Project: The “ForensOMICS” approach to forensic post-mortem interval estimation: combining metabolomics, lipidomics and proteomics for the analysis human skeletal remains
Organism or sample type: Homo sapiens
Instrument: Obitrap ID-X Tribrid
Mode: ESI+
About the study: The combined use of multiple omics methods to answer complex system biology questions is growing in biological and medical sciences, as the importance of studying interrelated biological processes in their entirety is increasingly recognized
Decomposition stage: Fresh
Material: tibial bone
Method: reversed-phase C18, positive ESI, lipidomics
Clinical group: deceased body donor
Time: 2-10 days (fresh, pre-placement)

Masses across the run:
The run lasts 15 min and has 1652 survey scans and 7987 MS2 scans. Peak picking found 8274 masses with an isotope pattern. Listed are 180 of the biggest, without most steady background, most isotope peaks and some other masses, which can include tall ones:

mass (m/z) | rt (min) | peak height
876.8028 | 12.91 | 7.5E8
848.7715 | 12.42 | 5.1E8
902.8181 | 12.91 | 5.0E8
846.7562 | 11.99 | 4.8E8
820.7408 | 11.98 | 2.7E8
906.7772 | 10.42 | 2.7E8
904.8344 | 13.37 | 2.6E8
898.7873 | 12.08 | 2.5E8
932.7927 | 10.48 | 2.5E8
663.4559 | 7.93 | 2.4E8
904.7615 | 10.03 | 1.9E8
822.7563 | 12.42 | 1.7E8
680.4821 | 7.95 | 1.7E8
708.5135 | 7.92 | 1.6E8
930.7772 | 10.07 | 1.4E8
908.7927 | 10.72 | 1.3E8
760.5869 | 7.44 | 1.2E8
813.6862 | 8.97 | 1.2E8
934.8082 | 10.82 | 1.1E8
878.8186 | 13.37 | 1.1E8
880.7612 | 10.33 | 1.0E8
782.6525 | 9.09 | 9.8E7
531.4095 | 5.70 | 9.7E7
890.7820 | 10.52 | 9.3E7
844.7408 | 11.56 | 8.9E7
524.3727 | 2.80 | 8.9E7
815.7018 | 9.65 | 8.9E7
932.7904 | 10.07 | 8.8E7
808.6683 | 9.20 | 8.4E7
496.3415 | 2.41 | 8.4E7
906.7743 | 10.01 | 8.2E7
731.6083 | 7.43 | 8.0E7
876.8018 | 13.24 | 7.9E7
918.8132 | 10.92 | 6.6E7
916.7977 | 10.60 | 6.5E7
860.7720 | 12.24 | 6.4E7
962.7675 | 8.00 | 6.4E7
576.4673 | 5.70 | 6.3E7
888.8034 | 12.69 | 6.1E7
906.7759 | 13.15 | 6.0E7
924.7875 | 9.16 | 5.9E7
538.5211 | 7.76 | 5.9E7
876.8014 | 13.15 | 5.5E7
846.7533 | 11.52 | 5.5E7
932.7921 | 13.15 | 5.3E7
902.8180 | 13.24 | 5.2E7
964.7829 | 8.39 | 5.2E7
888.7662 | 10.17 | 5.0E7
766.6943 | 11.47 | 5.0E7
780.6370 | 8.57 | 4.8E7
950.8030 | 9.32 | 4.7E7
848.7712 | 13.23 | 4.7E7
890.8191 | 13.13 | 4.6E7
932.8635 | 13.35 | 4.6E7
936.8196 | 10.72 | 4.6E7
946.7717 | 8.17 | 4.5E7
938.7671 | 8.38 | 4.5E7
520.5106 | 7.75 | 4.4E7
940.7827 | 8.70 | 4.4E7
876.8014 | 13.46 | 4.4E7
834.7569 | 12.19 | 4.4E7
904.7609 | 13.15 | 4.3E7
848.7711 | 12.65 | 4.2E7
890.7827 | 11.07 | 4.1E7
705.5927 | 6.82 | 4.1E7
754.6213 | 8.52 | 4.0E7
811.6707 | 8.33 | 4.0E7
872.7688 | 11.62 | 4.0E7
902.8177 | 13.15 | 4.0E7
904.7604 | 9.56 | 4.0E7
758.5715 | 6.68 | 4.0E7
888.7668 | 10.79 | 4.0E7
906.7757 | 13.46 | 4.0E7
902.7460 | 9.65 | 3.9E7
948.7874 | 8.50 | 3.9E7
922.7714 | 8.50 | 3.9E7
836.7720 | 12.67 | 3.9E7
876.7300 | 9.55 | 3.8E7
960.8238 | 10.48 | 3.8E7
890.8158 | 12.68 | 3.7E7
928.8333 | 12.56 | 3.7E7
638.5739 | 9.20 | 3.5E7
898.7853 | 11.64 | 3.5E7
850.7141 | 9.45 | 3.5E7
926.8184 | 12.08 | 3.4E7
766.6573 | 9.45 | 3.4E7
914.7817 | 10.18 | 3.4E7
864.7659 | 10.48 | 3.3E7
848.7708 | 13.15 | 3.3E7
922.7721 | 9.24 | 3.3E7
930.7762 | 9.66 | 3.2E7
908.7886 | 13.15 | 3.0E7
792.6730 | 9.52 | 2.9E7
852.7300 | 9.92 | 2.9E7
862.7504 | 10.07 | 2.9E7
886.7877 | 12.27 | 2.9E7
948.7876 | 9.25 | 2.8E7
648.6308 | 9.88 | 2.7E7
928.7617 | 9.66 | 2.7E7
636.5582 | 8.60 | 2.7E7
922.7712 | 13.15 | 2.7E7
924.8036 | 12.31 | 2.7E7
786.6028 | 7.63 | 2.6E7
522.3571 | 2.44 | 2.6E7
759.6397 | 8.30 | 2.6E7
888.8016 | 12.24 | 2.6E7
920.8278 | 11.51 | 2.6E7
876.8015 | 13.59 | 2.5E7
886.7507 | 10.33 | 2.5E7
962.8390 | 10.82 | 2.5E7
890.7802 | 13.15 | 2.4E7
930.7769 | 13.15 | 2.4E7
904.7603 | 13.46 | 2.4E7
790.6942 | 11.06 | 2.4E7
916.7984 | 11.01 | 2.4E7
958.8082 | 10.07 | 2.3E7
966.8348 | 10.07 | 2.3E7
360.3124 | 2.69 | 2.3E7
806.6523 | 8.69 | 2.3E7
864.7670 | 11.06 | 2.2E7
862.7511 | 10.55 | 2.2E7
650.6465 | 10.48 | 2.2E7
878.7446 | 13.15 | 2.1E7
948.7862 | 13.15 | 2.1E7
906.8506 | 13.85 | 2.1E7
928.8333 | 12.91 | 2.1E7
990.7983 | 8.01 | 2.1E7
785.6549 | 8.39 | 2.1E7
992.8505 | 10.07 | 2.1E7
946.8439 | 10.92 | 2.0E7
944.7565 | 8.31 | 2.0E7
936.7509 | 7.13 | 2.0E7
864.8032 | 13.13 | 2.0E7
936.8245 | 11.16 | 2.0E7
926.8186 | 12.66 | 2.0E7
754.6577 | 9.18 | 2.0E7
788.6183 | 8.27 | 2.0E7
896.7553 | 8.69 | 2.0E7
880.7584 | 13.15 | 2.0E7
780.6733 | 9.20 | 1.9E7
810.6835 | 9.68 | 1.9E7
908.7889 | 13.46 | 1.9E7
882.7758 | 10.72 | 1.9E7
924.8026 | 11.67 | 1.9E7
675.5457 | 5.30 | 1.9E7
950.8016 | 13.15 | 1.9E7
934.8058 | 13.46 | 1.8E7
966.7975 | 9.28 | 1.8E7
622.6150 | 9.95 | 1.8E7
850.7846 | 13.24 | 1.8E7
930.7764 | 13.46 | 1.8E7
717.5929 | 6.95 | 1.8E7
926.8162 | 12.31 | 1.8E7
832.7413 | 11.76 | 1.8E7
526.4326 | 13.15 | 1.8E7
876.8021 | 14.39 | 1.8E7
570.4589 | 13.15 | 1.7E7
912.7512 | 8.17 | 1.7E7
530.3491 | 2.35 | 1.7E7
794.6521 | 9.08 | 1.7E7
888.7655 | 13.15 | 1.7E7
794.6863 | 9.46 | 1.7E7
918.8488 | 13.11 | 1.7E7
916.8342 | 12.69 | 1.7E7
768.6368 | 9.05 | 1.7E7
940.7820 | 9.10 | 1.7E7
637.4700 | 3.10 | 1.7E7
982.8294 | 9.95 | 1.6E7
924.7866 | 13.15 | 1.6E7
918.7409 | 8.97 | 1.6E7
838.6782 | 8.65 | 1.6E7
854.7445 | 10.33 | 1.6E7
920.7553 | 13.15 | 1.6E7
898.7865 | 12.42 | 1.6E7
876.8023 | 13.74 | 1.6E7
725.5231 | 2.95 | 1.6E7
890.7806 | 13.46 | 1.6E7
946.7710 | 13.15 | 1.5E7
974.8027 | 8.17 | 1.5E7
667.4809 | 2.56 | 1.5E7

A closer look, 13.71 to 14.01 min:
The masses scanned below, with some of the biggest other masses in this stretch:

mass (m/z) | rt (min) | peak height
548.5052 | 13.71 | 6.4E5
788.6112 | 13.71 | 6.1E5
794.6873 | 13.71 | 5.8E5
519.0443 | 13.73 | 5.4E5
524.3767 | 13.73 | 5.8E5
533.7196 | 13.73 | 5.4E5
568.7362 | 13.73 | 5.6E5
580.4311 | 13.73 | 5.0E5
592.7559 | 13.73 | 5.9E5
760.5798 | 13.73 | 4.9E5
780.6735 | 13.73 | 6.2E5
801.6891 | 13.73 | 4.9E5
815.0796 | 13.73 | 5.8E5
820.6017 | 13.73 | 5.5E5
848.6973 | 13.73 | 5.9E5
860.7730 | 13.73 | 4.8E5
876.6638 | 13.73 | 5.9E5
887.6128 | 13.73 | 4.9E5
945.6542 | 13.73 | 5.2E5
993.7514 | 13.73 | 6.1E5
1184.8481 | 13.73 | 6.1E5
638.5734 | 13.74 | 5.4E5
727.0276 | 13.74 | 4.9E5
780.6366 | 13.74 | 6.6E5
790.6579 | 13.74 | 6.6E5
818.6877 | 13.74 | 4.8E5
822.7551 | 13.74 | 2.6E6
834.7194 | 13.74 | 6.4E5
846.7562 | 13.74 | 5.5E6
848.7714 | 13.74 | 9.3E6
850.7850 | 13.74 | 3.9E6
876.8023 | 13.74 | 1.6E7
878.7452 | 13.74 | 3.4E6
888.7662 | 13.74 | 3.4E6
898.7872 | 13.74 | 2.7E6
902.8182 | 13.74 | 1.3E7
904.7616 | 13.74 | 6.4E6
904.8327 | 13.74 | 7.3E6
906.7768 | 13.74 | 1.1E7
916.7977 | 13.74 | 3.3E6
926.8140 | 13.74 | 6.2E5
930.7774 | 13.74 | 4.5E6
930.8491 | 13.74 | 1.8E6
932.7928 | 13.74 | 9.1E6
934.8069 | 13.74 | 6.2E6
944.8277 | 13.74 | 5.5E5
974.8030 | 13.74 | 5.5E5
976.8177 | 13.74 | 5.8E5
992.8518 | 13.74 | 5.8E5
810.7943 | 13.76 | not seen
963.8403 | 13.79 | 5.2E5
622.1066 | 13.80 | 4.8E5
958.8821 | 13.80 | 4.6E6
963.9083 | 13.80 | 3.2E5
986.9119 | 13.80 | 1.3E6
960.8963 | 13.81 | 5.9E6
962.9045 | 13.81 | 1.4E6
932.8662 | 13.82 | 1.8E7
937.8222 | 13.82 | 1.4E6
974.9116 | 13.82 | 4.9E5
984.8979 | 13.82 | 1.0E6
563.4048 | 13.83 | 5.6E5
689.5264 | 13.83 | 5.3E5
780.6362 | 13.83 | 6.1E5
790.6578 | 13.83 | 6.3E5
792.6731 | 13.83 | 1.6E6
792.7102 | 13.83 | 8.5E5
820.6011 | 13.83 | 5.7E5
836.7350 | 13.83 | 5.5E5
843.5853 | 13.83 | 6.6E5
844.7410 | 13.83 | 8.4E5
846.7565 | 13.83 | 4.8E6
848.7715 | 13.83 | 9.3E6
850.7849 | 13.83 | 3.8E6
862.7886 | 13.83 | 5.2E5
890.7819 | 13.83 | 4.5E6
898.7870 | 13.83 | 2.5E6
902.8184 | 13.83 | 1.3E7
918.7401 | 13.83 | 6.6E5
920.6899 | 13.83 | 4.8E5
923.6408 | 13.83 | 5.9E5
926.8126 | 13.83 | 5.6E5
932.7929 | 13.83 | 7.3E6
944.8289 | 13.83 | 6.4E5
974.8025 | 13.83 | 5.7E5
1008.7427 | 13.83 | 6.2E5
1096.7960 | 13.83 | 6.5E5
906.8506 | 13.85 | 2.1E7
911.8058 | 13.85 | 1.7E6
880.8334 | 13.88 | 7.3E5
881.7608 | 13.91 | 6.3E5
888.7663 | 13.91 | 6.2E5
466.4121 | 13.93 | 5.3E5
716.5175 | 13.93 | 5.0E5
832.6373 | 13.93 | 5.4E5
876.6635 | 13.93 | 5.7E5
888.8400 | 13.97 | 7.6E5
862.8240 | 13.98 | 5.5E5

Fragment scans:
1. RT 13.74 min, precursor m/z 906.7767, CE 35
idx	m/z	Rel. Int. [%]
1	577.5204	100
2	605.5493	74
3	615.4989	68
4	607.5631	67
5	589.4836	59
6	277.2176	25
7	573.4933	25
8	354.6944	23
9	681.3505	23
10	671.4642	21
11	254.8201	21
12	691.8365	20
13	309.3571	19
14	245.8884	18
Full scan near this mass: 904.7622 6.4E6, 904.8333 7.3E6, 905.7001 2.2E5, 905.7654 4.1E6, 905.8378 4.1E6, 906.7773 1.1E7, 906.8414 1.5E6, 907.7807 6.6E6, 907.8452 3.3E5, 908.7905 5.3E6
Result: Ion formula C55H104NO8+; adduct and structure open. A better scan would help confirm this.

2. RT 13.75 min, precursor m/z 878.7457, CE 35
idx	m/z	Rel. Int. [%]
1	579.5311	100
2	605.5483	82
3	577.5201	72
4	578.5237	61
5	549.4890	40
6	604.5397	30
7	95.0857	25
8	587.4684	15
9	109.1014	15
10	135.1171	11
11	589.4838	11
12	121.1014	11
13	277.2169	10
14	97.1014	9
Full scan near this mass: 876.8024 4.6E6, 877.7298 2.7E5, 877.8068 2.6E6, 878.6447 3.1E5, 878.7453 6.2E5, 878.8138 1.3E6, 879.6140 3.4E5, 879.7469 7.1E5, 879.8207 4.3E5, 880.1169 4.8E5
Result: Fragments with one fitting formula: 109.1014 C8H13+, 97.1014 C7H13+, 95.0857 C7H11+. The spectrum may be mixed.

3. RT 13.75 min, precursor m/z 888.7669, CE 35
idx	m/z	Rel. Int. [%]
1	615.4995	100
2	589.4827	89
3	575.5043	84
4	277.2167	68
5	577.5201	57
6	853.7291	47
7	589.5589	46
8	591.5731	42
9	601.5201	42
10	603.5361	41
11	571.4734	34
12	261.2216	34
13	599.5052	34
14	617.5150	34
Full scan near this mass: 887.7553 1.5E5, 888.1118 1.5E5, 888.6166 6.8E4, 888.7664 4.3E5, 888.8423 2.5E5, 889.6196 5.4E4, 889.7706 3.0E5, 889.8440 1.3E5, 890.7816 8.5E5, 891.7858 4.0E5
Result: Ion formula C55H102NO7+; adduct and structure open. Likely class: Glycerolipids.
Peak assignments: 261.2216 C18H29O+ | 277.2167 C18H29O2+ | 571.4734 C37H63O4+ | 575.5043 C37H67O4+ | 577.5201 C37H69O4+ | 589.4827 C37H65O5+ | 591.5731 C39H75O3+ | 599.5052 C39H67O4+ | 601.5201 C39H69O4+ | 603.5361 C39H71O4+ | 615.4995 C39H67O5+ | 617.5150 C39H69O5+ | 853.7291 C55H97O6+ (H2O + NH3 lost)

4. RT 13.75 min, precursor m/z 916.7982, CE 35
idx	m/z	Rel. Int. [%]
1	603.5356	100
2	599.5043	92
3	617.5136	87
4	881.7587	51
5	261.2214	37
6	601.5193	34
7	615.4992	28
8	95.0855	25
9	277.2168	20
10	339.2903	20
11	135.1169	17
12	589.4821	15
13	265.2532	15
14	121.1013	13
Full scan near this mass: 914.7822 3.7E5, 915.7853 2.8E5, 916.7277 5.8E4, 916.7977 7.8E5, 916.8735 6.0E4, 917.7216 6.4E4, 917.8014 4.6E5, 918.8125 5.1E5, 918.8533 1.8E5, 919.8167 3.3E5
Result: Best ion formula, uncertain: C57H106NO7+.
Peak assignments: 95.0855 C7H11+ | 261.2214 C18H29O+ | 265.2532 C18H33O+ | 277.2168 C18H29O2+ | 339.2903 C21H39O3+ | 589.4821 C37H65O5+ | 599.5043 C39H67O4+ | 601.5193 C39H69O4+ | 603.5356 C39H71O4+ | 615.4992 C39H67O5+ | 617.5136 C39H69O5+ | 881.7587 C57H101O6+ (H2O + NH3 lost)

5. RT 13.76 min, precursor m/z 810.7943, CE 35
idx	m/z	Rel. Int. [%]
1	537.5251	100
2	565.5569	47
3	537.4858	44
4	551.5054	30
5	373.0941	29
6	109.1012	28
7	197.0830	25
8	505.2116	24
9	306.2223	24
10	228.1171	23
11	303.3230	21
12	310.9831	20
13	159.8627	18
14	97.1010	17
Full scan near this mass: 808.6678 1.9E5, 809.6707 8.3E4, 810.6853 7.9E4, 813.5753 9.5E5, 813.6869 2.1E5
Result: Best ion formula, uncertain: C51H104NO5+.

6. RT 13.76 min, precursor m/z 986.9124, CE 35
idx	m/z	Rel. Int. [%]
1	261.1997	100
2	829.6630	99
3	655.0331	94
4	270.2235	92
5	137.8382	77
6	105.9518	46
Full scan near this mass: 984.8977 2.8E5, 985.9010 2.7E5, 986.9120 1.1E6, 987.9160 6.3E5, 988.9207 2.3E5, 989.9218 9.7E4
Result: Best ion formula, uncertain: C63H120NO6+. Some main peaks are unassigned, so the spectrum may be mixed.

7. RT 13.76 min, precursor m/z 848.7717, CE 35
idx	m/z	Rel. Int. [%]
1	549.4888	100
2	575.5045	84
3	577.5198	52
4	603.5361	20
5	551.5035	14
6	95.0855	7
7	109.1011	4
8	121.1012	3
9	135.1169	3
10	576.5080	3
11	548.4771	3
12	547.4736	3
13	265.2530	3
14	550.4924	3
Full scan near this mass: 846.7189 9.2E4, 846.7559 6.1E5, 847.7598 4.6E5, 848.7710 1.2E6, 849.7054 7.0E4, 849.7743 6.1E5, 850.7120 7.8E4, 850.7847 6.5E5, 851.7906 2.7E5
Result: Lipid: TG 50:2 (C53H98O6, [M+NH4]+).
Peak assignments: 95.0855 C7H11+ | 549.4888 C35H65O4+ | 551.5035 C35H67O4+ | 575.5045 C37H67O4+ | 577.5198 C37H69O4+ | 603.5361 C39H71O4+

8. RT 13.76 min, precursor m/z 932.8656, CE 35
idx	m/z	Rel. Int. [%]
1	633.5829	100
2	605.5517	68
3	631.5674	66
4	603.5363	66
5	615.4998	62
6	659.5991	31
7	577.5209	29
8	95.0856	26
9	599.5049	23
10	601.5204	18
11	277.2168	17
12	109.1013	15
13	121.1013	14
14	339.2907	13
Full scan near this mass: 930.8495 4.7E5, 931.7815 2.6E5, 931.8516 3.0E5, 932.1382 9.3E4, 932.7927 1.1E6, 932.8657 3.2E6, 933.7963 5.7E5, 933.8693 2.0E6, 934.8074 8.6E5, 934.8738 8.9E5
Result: triacylglycerol; TG 56:2; C59H110O6; [M+NH4]+. Sum composition; the individual chains are not resolved.
Peak assignments: 95.0856 C7H11+ | 109.1013 C8H13+ | 277.2168 C18H29O2+ | 339.2907 C21H39O3+ | 577.5209 C37H69O4+ | 603.5363 C39H71O4+ | 605.5517 C39H73O4+ | 631.5674 C41H75O4+ | 633.5829 C41H77O4+ | 659.5991 C43H79O4+

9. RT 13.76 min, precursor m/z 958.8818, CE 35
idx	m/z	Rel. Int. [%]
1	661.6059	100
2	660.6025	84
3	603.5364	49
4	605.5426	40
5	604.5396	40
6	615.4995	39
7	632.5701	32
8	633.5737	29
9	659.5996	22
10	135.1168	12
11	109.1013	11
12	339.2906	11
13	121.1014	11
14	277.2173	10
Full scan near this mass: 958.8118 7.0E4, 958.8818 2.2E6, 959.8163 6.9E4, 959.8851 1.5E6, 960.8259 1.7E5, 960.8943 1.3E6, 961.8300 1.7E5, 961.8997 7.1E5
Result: Level 3: TG 58:3 | C61H112O6 | [M+NH4]+.
Peak assignments: 109.1013 C8H13+ | 277.2173 C18H29O2+ | 339.2906 C21H39O3+ | 603.5364 C39H71O4+ | 659.5996 C43H79O4+

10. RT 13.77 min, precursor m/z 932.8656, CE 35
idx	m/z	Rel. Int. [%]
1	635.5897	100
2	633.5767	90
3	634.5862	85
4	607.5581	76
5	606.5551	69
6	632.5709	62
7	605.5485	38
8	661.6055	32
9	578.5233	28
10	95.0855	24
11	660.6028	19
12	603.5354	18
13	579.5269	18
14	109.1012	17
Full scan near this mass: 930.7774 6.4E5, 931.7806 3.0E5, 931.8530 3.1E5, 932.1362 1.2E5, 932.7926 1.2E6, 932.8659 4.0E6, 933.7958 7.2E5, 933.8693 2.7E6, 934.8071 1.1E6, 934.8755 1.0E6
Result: Ion formula C59H114NO6+; adduct and structure open.

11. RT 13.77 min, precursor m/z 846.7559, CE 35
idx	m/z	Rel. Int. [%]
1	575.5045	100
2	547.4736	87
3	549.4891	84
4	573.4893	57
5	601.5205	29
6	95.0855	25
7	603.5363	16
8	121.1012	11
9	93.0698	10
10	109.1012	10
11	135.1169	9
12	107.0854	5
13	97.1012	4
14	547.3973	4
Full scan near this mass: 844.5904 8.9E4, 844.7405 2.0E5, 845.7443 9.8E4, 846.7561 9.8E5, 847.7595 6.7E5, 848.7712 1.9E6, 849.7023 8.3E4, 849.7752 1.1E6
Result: triacylglycerol; TG 50:3; C53H96O6; [M+NH4]+.
Peak assignments: 93.0698 C7H9+ | 95.0855 C7H11+ | 97.1012 C7H13+ | 107.0854 C8H11+ | 109.1012 C8H13+ | 547.4736 C35H63O4+ | 549.4891 C35H65O4+ | 573.4893 C37H65O4+ | 575.5045 C37H67O4+ | 601.5205 C39H69O4+ | 603.5363 C39H71O4+

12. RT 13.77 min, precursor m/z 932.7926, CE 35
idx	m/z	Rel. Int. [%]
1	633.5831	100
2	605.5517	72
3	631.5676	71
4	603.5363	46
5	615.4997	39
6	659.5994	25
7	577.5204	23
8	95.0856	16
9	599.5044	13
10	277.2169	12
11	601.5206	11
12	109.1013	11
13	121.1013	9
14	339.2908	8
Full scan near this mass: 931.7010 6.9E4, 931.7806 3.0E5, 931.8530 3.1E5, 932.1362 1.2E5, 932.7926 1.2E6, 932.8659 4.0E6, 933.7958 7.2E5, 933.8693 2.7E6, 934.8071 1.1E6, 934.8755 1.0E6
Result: Ion C57H106NO8+, likely [M+NH4]+ of C57H102O8; structure open. Likely class: Glycerolipids. A better scan would help confirm this. The spectrum may be mixed.
Peak assignments: 95.0856 C7H11+ | 109.1013 C8H13+ | 277.2169 C18H29O2+ | 339.2908 C21H39O3+ | 577.5204 C37H69O4+ | 599.5044 C39H67O4+ | 601.5206 C39H69O4+ | 603.5363 C39H71O4+ | 605.5517 C39H73O4+ | 615.4997 C39H67O5+ | 631.5676 C41H75O4+ | 633.5831 C41H77O4+ | 659.5994 C43H79O4+

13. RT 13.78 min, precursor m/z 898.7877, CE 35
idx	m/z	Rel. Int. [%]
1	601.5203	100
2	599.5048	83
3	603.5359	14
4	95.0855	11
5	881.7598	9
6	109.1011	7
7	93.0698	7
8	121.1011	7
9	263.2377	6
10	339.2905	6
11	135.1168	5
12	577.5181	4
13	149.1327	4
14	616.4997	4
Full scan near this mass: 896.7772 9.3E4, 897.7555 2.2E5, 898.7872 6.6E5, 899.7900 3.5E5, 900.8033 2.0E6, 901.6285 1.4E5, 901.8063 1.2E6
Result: Ion C57H104NO6+, likely [M+NH4]+ of C57H100O6; structure open. Likely class: Glycerolipids.
Peak assignments: 93.0698 C7H9+ | 95.0855 C7H11+ | 109.1011 C8H13+ | 149.1327 C11H17+ | 263.2377 C18H31O+ | 339.2905 C21H39O3+ | 577.5181 C37H69O4+ | 599.5048 C39H67O4+ | 601.5203 C39H69O4+ | 603.5359 C39H71O4+ | 881.7598 C57H101O6+ (NH3 lost)

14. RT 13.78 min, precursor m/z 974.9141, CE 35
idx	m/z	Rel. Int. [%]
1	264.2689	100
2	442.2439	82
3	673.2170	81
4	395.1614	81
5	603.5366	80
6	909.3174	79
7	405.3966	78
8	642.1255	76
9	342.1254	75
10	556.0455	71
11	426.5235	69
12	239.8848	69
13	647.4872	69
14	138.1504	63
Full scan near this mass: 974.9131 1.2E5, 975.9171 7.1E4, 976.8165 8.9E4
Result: Ion formula C62H120NO6+; adduct and structure open. Some main peaks are unassigned, so the spectrum may be mixed.

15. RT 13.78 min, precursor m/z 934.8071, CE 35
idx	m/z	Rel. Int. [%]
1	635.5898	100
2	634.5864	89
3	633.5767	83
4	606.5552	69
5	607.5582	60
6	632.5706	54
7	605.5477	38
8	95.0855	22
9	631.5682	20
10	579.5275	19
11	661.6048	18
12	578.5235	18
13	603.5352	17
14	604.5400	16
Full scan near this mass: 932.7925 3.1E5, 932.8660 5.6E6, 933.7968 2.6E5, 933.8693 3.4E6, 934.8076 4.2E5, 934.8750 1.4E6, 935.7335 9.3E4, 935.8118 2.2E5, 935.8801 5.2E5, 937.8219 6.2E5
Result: Best ion formula, uncertain: C57H108NO8+. A better scan would help confirm this. The spectrum may be mixed.

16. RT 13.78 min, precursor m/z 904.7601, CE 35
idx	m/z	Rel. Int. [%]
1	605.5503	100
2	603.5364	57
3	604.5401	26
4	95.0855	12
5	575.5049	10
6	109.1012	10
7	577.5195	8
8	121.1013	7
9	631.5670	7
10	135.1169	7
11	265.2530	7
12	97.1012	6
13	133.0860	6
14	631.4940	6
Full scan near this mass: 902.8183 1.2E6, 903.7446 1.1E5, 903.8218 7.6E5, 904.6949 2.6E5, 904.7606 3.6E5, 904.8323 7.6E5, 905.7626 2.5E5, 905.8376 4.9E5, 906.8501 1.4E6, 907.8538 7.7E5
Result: Best ion formula, uncertain: C55H102NO8+. The spectrum may be mixed.
Peak assignments: 95.0855 C7H11+ | 97.1012 C7H13+ | 109.1012 C8H13+ | 265.2530 C18H33O+ | 575.5049 C37H67O4+ | 577.5195 C37H69O4+ | 603.5364 C39H71O4+ | 605.5503 C39H73O4+ | 631.4940 C39H67O6+ | 631.5670 C41H75O4+

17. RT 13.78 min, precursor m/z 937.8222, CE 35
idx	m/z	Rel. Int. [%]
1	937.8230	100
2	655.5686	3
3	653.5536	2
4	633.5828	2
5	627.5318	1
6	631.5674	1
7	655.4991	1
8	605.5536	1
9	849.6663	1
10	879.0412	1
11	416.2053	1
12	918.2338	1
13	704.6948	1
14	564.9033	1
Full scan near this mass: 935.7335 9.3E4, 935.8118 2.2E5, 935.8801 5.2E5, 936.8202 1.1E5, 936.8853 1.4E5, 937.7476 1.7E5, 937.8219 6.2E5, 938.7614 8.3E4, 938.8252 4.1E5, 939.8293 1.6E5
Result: Ion formula C59H110NaO6+; adduct and structure open. This ion alone may not settle the call.

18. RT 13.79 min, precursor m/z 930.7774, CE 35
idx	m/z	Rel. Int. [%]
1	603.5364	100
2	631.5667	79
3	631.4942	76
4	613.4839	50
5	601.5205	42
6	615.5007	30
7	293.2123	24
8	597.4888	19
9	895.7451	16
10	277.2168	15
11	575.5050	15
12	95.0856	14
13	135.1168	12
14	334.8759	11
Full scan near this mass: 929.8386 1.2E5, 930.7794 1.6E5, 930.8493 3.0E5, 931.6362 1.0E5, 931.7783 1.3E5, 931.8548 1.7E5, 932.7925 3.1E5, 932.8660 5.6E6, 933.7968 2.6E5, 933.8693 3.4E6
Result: Best ion formula, uncertain: C57H104NO8+. The spectrum may be mixed.
Peak assignments: 95.0856 C7H11+ | 277.2168 C18H29O2+ | 293.2123 C18H29O3+ | 575.5050 C37H67O4+ | 597.4888 C39H65O4+ | 601.5205 C39H69O4+ | 603.5364 C39H71O4+ | 613.4839 C39H65O5+ | 615.5007 C39H67O5+ | 631.4942 C39H67O6+ | 631.5667 C41H75O4+

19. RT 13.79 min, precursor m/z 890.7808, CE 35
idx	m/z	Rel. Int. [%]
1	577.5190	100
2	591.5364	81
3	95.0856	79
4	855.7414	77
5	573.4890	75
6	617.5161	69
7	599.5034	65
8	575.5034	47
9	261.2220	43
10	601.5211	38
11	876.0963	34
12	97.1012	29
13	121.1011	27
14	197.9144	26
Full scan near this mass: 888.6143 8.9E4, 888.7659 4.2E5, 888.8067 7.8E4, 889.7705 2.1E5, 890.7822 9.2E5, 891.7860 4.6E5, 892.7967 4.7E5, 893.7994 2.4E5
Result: Losses from the precursor: H2O + NH3 to 855.7414. Fragments with one fitting formula: 97.1012 C7H13+, 95.0856 C7H11+. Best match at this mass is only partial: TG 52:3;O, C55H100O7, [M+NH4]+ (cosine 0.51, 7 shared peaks).

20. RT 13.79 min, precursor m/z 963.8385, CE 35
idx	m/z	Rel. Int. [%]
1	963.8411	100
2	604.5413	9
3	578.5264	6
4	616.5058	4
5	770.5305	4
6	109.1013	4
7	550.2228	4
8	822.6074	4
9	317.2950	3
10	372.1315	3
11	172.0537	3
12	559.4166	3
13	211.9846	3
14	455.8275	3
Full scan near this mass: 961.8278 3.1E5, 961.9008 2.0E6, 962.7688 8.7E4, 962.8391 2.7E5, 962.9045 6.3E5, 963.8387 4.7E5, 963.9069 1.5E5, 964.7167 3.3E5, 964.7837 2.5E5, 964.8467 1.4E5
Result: Appears at about the same time as scan 9, and the two masses fit one molecule, C61H112O6, as [M+NH4]+ there and [M+Na]+ here. So this ion is probably C61H112NaO6+.

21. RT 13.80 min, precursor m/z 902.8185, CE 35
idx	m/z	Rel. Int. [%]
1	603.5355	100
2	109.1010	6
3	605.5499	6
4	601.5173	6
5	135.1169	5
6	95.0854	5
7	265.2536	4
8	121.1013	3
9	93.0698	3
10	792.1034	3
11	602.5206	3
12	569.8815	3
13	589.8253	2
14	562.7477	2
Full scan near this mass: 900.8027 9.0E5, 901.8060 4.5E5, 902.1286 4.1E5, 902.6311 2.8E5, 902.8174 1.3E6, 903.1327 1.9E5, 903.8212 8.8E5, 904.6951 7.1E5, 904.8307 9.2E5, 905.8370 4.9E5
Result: Lipid: TG 54:3 (C57H104O6, [M+NH4]+).
Peak assignments: 95.0854 C7H11+ | 109.1010 C8H13+ | 265.2536 C18H33O+ | 601.5173 C39H69O4+ | 603.5355 C39H71O4+ | 605.5499 C39H73O4+

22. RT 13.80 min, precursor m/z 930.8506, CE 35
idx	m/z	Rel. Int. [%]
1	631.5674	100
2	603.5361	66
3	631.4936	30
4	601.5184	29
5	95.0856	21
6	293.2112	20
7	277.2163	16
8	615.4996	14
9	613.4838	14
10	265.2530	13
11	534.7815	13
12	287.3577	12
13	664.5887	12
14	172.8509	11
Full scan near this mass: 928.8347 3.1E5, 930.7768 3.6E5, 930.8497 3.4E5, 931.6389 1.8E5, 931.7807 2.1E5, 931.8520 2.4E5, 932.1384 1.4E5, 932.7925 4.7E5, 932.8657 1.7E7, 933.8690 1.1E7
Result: Ion C59H112NO6+, likely [M+NH4]+ of C59H108O6; structure open. Likely class: Glycerolipids.
Peak assignments: 95.0856 C7H11+ | 265.2530 C18H33O+ | 277.2163 C18H29O2+ | 293.2112 C18H29O3+ | 601.5184 C39H69O4+ | 603.5361 C39H71O4+ | 631.5674 C41H75O4+ | 664.5887 C41H78NO5+

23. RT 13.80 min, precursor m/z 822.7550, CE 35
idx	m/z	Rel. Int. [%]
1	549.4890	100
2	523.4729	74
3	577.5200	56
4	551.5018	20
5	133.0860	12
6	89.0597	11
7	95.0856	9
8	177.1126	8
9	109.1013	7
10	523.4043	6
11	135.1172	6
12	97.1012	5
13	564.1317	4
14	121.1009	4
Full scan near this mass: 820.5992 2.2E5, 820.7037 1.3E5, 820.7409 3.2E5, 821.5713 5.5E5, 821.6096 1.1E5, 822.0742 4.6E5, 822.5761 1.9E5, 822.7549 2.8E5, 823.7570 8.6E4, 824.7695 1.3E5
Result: triacylglycerol; TG 48:1; C51H96O6; [M+NH4]+.
Peak assignments: 95.0856 C7H11+ | 97.1012 C7H13+ | 109.1013 C8H13+ | 523.4729 C33H63O4+ | 549.4890 C35H65O4+ | 551.5018 C35H67O4+ | 577.5200 C37H69O4+

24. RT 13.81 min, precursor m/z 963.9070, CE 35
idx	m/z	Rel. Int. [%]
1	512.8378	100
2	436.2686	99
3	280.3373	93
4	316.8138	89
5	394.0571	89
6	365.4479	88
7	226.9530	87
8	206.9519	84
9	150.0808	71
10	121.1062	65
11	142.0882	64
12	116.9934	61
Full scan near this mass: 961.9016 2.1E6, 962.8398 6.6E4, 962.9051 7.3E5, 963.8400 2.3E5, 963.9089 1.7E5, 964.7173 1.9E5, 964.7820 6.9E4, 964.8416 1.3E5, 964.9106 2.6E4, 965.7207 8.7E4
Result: Ion formula C60H119N2O6+; adduct and structure open. This ion alone may not settle the call. The spectrum may be mixed.

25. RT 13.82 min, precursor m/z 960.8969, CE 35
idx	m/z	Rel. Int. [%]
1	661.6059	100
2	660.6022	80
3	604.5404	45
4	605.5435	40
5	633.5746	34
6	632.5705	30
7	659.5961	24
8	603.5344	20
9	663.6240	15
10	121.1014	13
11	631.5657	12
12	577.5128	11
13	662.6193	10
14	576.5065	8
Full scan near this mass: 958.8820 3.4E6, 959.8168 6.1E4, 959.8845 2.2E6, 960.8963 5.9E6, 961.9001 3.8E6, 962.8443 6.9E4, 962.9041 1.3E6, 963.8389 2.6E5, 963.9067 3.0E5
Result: Lipid: TG 58:2 (C61H114O6, [M+NH4]+).
Peak assignments: 603.5344 C39H71O4+ | 604.5404 C39H72O4+• | 631.5657 C41H75O4+ | 659.5961 C43H79O4+

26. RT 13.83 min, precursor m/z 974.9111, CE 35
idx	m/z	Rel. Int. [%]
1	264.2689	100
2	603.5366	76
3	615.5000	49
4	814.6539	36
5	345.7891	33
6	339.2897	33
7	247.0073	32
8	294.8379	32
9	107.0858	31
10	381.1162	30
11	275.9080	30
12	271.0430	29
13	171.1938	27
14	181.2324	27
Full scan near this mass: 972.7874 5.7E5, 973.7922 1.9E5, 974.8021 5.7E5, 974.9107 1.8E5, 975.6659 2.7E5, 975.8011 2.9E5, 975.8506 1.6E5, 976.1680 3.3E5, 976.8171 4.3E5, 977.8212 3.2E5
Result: Best ion formula, uncertain: C62H120NO6+. The spectrum may be mixed.

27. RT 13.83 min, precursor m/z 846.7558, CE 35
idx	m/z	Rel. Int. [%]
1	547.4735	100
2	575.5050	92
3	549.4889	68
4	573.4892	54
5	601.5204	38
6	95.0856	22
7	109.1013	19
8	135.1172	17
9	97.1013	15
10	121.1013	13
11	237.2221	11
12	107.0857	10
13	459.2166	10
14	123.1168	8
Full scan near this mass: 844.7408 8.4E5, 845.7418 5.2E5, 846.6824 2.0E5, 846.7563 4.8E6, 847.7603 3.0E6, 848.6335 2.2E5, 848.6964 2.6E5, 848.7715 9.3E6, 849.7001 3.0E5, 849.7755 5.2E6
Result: triacylglycerol; TG 50:3; C53H96O6; [M+NH4]+.
Peak assignments: 95.0856 C7H11+ | 97.1013 C7H13+ | 107.0857 C8H11+ | 109.1013 C8H13+ | 123.1168 C9H15+ | 237.2221 C16H29O+ | 547.4735 C35H63O4+ | 549.4889 C35H65O4+ | 573.4892 C37H65O4+ | 575.5050 C37H67O4+ | 601.5204 C39H69O4+

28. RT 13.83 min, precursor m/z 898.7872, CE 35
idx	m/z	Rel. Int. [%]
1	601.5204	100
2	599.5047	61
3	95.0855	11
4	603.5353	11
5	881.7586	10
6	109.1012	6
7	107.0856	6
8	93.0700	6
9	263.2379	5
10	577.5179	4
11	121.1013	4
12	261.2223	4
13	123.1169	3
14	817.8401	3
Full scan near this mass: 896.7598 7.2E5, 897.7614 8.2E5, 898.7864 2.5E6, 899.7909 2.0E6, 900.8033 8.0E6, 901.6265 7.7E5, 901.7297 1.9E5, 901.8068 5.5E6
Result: Ion C57H104NO6+, likely [M+NH4]+ of C57H100O6; structure open. Likely class: Glycerolipids.
Peak assignments: 93.0700 C7H9+ | 95.0855 C7H11+ | 107.0856 C8H11+ | 109.1012 C8H13+ | 263.2379 C18H31O+ | 599.5047 C39H67O4+ | 601.5204 C39H69O4+ | 603.5353 C39H71O4+ | 881.7586 C57H101O6+ (NH3 lost)

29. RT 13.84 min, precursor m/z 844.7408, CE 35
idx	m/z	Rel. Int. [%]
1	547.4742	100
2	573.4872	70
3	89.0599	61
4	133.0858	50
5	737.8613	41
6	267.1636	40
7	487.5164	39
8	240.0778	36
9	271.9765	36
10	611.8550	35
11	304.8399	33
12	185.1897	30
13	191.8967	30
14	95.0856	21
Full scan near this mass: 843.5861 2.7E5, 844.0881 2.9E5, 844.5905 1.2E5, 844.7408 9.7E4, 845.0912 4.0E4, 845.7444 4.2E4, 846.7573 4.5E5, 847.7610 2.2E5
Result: Best ion formula, uncertain: C53H98NO6+.
Peak assignments: 95.0856 C7H11+ | 185.1897 C12H25O+ | 240.0778 C15H12O3+• | 547.4742 C35H63O4+ | 573.4872 C37H65O4+

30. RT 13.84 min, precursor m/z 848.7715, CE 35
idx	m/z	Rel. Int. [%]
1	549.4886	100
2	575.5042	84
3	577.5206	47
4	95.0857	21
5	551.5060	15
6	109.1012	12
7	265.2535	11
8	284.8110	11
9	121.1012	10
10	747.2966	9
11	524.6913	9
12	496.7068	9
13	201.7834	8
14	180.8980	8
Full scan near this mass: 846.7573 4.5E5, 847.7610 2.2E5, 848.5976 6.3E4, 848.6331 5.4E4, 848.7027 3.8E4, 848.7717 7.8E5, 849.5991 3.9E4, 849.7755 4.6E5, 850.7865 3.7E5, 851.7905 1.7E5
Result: [M+NH4]+ of TG 50:2, C53H98O6 (rule-based lipid annotation).
Peak assignments: 95.0857 C7H11+ | 109.1012 C8H13+ | 265.2535 C18H33O+ | 549.4886 C35H65O4+ | 551.5060 C35H67O4+ | 575.5042 C37H67O4+ | 577.5206 C37H69O4+

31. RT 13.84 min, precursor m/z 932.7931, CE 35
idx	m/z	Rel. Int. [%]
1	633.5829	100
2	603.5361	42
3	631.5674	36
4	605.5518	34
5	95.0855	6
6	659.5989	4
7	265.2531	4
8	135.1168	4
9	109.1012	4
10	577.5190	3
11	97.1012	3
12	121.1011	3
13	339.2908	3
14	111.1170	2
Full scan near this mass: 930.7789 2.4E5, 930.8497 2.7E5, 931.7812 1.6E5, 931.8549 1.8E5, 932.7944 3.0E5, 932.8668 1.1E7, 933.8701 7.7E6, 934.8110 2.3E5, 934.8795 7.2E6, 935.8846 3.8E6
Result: Ion C57H106NO8+, likely [M+NH4]+ of C57H102O8; structure open. Likely class: Glycerolipids. A better scan would help confirm this. The spectrum may be mixed.
Peak assignments: 95.0855 C7H11+ | 603.5361 C39H71O4+ | 605.5518 C39H73O4+ | 631.5674 C41H75O4+ | 633.5829 C41H77O4+ | 659.5989 C43H79O4+

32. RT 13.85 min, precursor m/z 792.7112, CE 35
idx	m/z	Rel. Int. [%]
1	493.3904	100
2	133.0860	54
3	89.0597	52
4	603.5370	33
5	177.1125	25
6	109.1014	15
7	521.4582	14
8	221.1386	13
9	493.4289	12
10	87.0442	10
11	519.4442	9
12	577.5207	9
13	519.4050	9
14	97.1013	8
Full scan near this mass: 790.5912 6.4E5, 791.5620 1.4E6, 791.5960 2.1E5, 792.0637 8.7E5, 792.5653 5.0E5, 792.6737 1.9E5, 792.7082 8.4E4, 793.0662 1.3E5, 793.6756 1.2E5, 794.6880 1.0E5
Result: Best ion formula, uncertain: C49H94NO6+. The spectrum may be mixed.
Peak assignments: 87.0442 C4H7O2+ | 97.1013 C7H13+ | 109.1014 C8H13+ | 493.3904 C30H53O5+ | 521.4582 C33H61O4+ | 577.5207 C37H69O4+ | 603.5370 C39H71O4+ (C10H23NO2 lost)

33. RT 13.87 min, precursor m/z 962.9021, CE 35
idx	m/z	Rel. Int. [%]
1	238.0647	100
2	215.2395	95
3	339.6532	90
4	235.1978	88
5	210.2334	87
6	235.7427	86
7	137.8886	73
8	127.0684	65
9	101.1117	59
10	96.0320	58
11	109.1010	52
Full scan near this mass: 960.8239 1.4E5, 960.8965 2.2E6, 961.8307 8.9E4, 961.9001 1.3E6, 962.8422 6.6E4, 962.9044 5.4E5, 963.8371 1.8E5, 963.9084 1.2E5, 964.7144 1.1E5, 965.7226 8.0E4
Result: Best ion formula, uncertain: C61H118NO6+. The selected precursor is its M+2 isotope peak.

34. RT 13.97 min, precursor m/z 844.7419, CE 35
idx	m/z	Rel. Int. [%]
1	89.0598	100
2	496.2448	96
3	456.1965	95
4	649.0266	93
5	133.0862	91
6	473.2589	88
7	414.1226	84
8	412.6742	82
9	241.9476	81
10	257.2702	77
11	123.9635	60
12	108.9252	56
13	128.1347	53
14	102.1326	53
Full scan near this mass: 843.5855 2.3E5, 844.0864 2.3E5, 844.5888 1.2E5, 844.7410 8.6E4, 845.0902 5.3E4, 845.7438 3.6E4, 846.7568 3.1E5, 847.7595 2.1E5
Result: Ion formula C51H99NNaO6+; adduct and structure open. This ion alone may not settle the call. Some main peaks are unassigned, so the spectrum may be mixed. The spectrum may be mixed.

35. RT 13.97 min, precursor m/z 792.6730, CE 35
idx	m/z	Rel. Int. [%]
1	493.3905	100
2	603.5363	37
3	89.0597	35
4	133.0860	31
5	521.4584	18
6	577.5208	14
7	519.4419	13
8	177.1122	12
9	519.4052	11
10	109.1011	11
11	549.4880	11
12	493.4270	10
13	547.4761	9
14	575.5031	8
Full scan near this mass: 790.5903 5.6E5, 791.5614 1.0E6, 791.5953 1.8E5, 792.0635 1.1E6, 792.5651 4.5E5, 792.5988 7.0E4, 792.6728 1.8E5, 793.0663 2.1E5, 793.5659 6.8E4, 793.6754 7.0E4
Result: Best ion formula, uncertain: C48H90NO7+. The spectrum may be mixed.
Peak assignments: 109.1011 C8H13+ | 493.3905 C30H53O5+ | 493.4270 C31H57O4+ | 519.4052 C32H55O5+ | 519.4419 C33H59O4+ | 521.4584 C33H61O4+ | 549.4880 C35H65O4+ | 575.5031 C37H67O4+ | 577.5208 C37H69O4+ | 603.5363 C39H71O4+ (C9H19NO3 lost)

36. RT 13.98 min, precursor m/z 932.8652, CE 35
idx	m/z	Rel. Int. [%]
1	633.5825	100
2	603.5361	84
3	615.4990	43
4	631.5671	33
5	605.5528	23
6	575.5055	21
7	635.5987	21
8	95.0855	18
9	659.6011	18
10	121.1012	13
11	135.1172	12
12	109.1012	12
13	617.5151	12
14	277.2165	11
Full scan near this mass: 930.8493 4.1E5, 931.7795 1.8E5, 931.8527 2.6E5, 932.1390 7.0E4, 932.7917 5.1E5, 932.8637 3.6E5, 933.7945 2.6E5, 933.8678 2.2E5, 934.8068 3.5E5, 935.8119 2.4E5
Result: Best ion formula, uncertain: C59H114NO6+. The spectrum may be mixed.
Peak assignments: 95.0855 C7H11+ | 109.1012 C8H13+ | 277.2165 C18H29O2+ | 575.5055 C37H67O4+ | 603.5361 C39H71O4+ | 605.5528 C39H73O4+ | 631.5671 C41H75O4+ | 633.5825 C41H77O4+ | 635.5987 C41H79O4+

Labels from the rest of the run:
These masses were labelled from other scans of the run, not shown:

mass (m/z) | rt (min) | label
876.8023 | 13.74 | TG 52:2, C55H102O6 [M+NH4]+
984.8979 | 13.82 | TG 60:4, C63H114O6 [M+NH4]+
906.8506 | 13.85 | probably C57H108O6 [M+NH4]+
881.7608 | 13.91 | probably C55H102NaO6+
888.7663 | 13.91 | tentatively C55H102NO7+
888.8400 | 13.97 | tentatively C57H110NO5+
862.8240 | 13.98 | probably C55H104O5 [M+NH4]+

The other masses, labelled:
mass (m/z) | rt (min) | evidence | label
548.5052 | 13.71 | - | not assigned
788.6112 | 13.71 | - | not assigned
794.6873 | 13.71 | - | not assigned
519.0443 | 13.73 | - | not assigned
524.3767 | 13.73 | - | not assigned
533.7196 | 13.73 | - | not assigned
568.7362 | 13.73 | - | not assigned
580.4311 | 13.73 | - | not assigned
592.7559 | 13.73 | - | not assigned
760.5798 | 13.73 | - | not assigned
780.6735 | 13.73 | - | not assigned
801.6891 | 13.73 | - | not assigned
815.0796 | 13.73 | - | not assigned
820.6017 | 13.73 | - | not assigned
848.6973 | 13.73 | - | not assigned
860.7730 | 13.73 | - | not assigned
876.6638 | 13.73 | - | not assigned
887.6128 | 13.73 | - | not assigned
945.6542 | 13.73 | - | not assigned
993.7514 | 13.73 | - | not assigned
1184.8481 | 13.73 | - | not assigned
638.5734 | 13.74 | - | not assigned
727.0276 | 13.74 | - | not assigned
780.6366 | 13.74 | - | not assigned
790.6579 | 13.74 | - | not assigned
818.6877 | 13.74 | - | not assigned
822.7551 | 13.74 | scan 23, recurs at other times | TG 48:1, C51H96O6 [M+NH4]+ (perhaps background, or a peak's tail)
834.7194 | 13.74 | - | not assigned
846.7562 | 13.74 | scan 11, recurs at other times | TG 50:3, C53H96O6 [M+NH4]+ (perhaps background, or a peak's tail)
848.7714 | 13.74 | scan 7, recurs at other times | TG 50:2, C53H98O6 [M+NH4]+ (perhaps background, or a peak's tail)
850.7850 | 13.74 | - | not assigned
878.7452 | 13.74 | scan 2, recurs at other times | not assigned (perhaps background, or a peak's tail)
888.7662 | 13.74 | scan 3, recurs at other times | C55H102NO7+ (perhaps background, or a peak's tail)
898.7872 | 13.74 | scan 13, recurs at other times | probably C57H100O6 [M+NH4]+ (perhaps background, or a peak's tail)
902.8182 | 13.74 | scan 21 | TG 54:3, C57H104O6 [M+NH4]+
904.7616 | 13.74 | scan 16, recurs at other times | tentatively C55H102NO8+ (the spectrum may be mixed) (perhaps background, or a peak's tail)
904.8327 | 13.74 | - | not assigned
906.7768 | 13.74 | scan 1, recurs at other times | probably C55H104NO8+ (perhaps background, or a peak's tail)
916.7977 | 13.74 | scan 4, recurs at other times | tentatively C57H106NO7+ (perhaps background, or a peak's tail)
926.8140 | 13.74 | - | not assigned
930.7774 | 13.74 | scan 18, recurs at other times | tentatively C57H104NO8+ (the spectrum may be mixed) (perhaps background, or a peak's tail)
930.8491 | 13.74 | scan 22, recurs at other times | probably C59H108O6 [M+NH4]+ (perhaps background, or a peak's tail)
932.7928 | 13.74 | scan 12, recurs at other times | probably C57H102O8 [M+NH4]+ (the spectrum may be mixed) (perhaps background, or a peak's tail)
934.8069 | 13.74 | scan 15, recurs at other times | tentatively C57H108NO8+ (the spectrum may be mixed) (perhaps background, or a peak's tail)
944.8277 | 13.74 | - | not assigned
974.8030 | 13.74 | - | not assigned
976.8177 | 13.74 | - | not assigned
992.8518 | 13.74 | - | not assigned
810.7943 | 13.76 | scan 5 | tentatively C51H104NO5+ (not in the survey scan, so doubtful)
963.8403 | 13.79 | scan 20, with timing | probably [M+Na]+ of the molecule that gives 958.8821 (TG 58:3)
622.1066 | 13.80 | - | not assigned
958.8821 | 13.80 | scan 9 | TG 58:3, C61H112O6 [M+NH4]+
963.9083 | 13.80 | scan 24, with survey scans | probably an isotope peak of 960.8963, and not the ion that its scan alone suggests
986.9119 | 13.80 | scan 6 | tentatively C63H120NO6+ (the spectrum may be mixed)
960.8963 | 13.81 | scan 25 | TG 58:2, C61H114O6 [M+NH4]+
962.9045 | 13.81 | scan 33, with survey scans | probably an isotope peak of 960.8963
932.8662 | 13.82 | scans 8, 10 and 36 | TG 56:2, C59H110O6 [M+NH4]+
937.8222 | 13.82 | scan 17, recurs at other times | probably C59H110NaO6+ (perhaps background, or a peak's tail)
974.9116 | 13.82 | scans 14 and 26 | probably C62H120NO6+ (the spectrum may be mixed)
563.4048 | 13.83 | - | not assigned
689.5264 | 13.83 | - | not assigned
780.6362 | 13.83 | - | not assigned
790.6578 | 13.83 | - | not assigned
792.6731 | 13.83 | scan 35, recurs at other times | tentatively C48H90NO7+ (the spectrum may be mixed) (perhaps background, or a peak's tail)
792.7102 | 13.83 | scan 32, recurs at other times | tentatively C49H94NO6+ (the spectrum may be mixed) (perhaps background, or a peak's tail)
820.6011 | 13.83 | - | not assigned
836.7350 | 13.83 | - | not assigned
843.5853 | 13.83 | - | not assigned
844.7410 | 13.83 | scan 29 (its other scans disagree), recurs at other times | tentatively C53H98NO6+ (perhaps background, or a peak's tail)
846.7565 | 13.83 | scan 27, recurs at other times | TG 50:3, C53H96O6 [M+NH4]+ (perhaps background, or a peak's tail)
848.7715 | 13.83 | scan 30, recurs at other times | TG 50:2, C53H98O6 [M+NH4]+ (perhaps background, or a peak's tail)
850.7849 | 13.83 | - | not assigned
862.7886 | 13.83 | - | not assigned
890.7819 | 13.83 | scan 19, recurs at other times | not assigned (perhaps background, or a peak's tail)
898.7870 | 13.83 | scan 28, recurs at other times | probably C57H100O6 [M+NH4]+ (perhaps background, or a peak's tail)
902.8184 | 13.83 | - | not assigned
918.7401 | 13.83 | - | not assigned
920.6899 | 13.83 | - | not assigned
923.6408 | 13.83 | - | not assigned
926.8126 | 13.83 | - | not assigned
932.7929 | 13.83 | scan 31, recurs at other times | probably C57H102O8 [M+NH4]+ (the spectrum may be mixed) (perhaps background, or a peak's tail)
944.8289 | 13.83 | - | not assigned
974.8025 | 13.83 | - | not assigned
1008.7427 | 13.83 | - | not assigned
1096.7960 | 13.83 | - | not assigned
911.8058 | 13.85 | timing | probably [M+Na]+ of the molecule that gives 906.8506 (C57H108O6)
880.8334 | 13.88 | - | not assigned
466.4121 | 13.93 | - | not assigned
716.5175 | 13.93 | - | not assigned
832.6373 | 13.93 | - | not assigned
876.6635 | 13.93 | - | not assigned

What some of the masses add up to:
- At 13.80 min, 2 masses probably come from one molecule, TG 58:3 (C61H112O6): 958.8821 [M+NH4]+ and 963.8403 [M+Na]+.
- At 13.85 min, 2 masses probably come from one molecule, C57H108O6: 906.8506 [M+NH4]+ and 911.8058 [M+Na]+.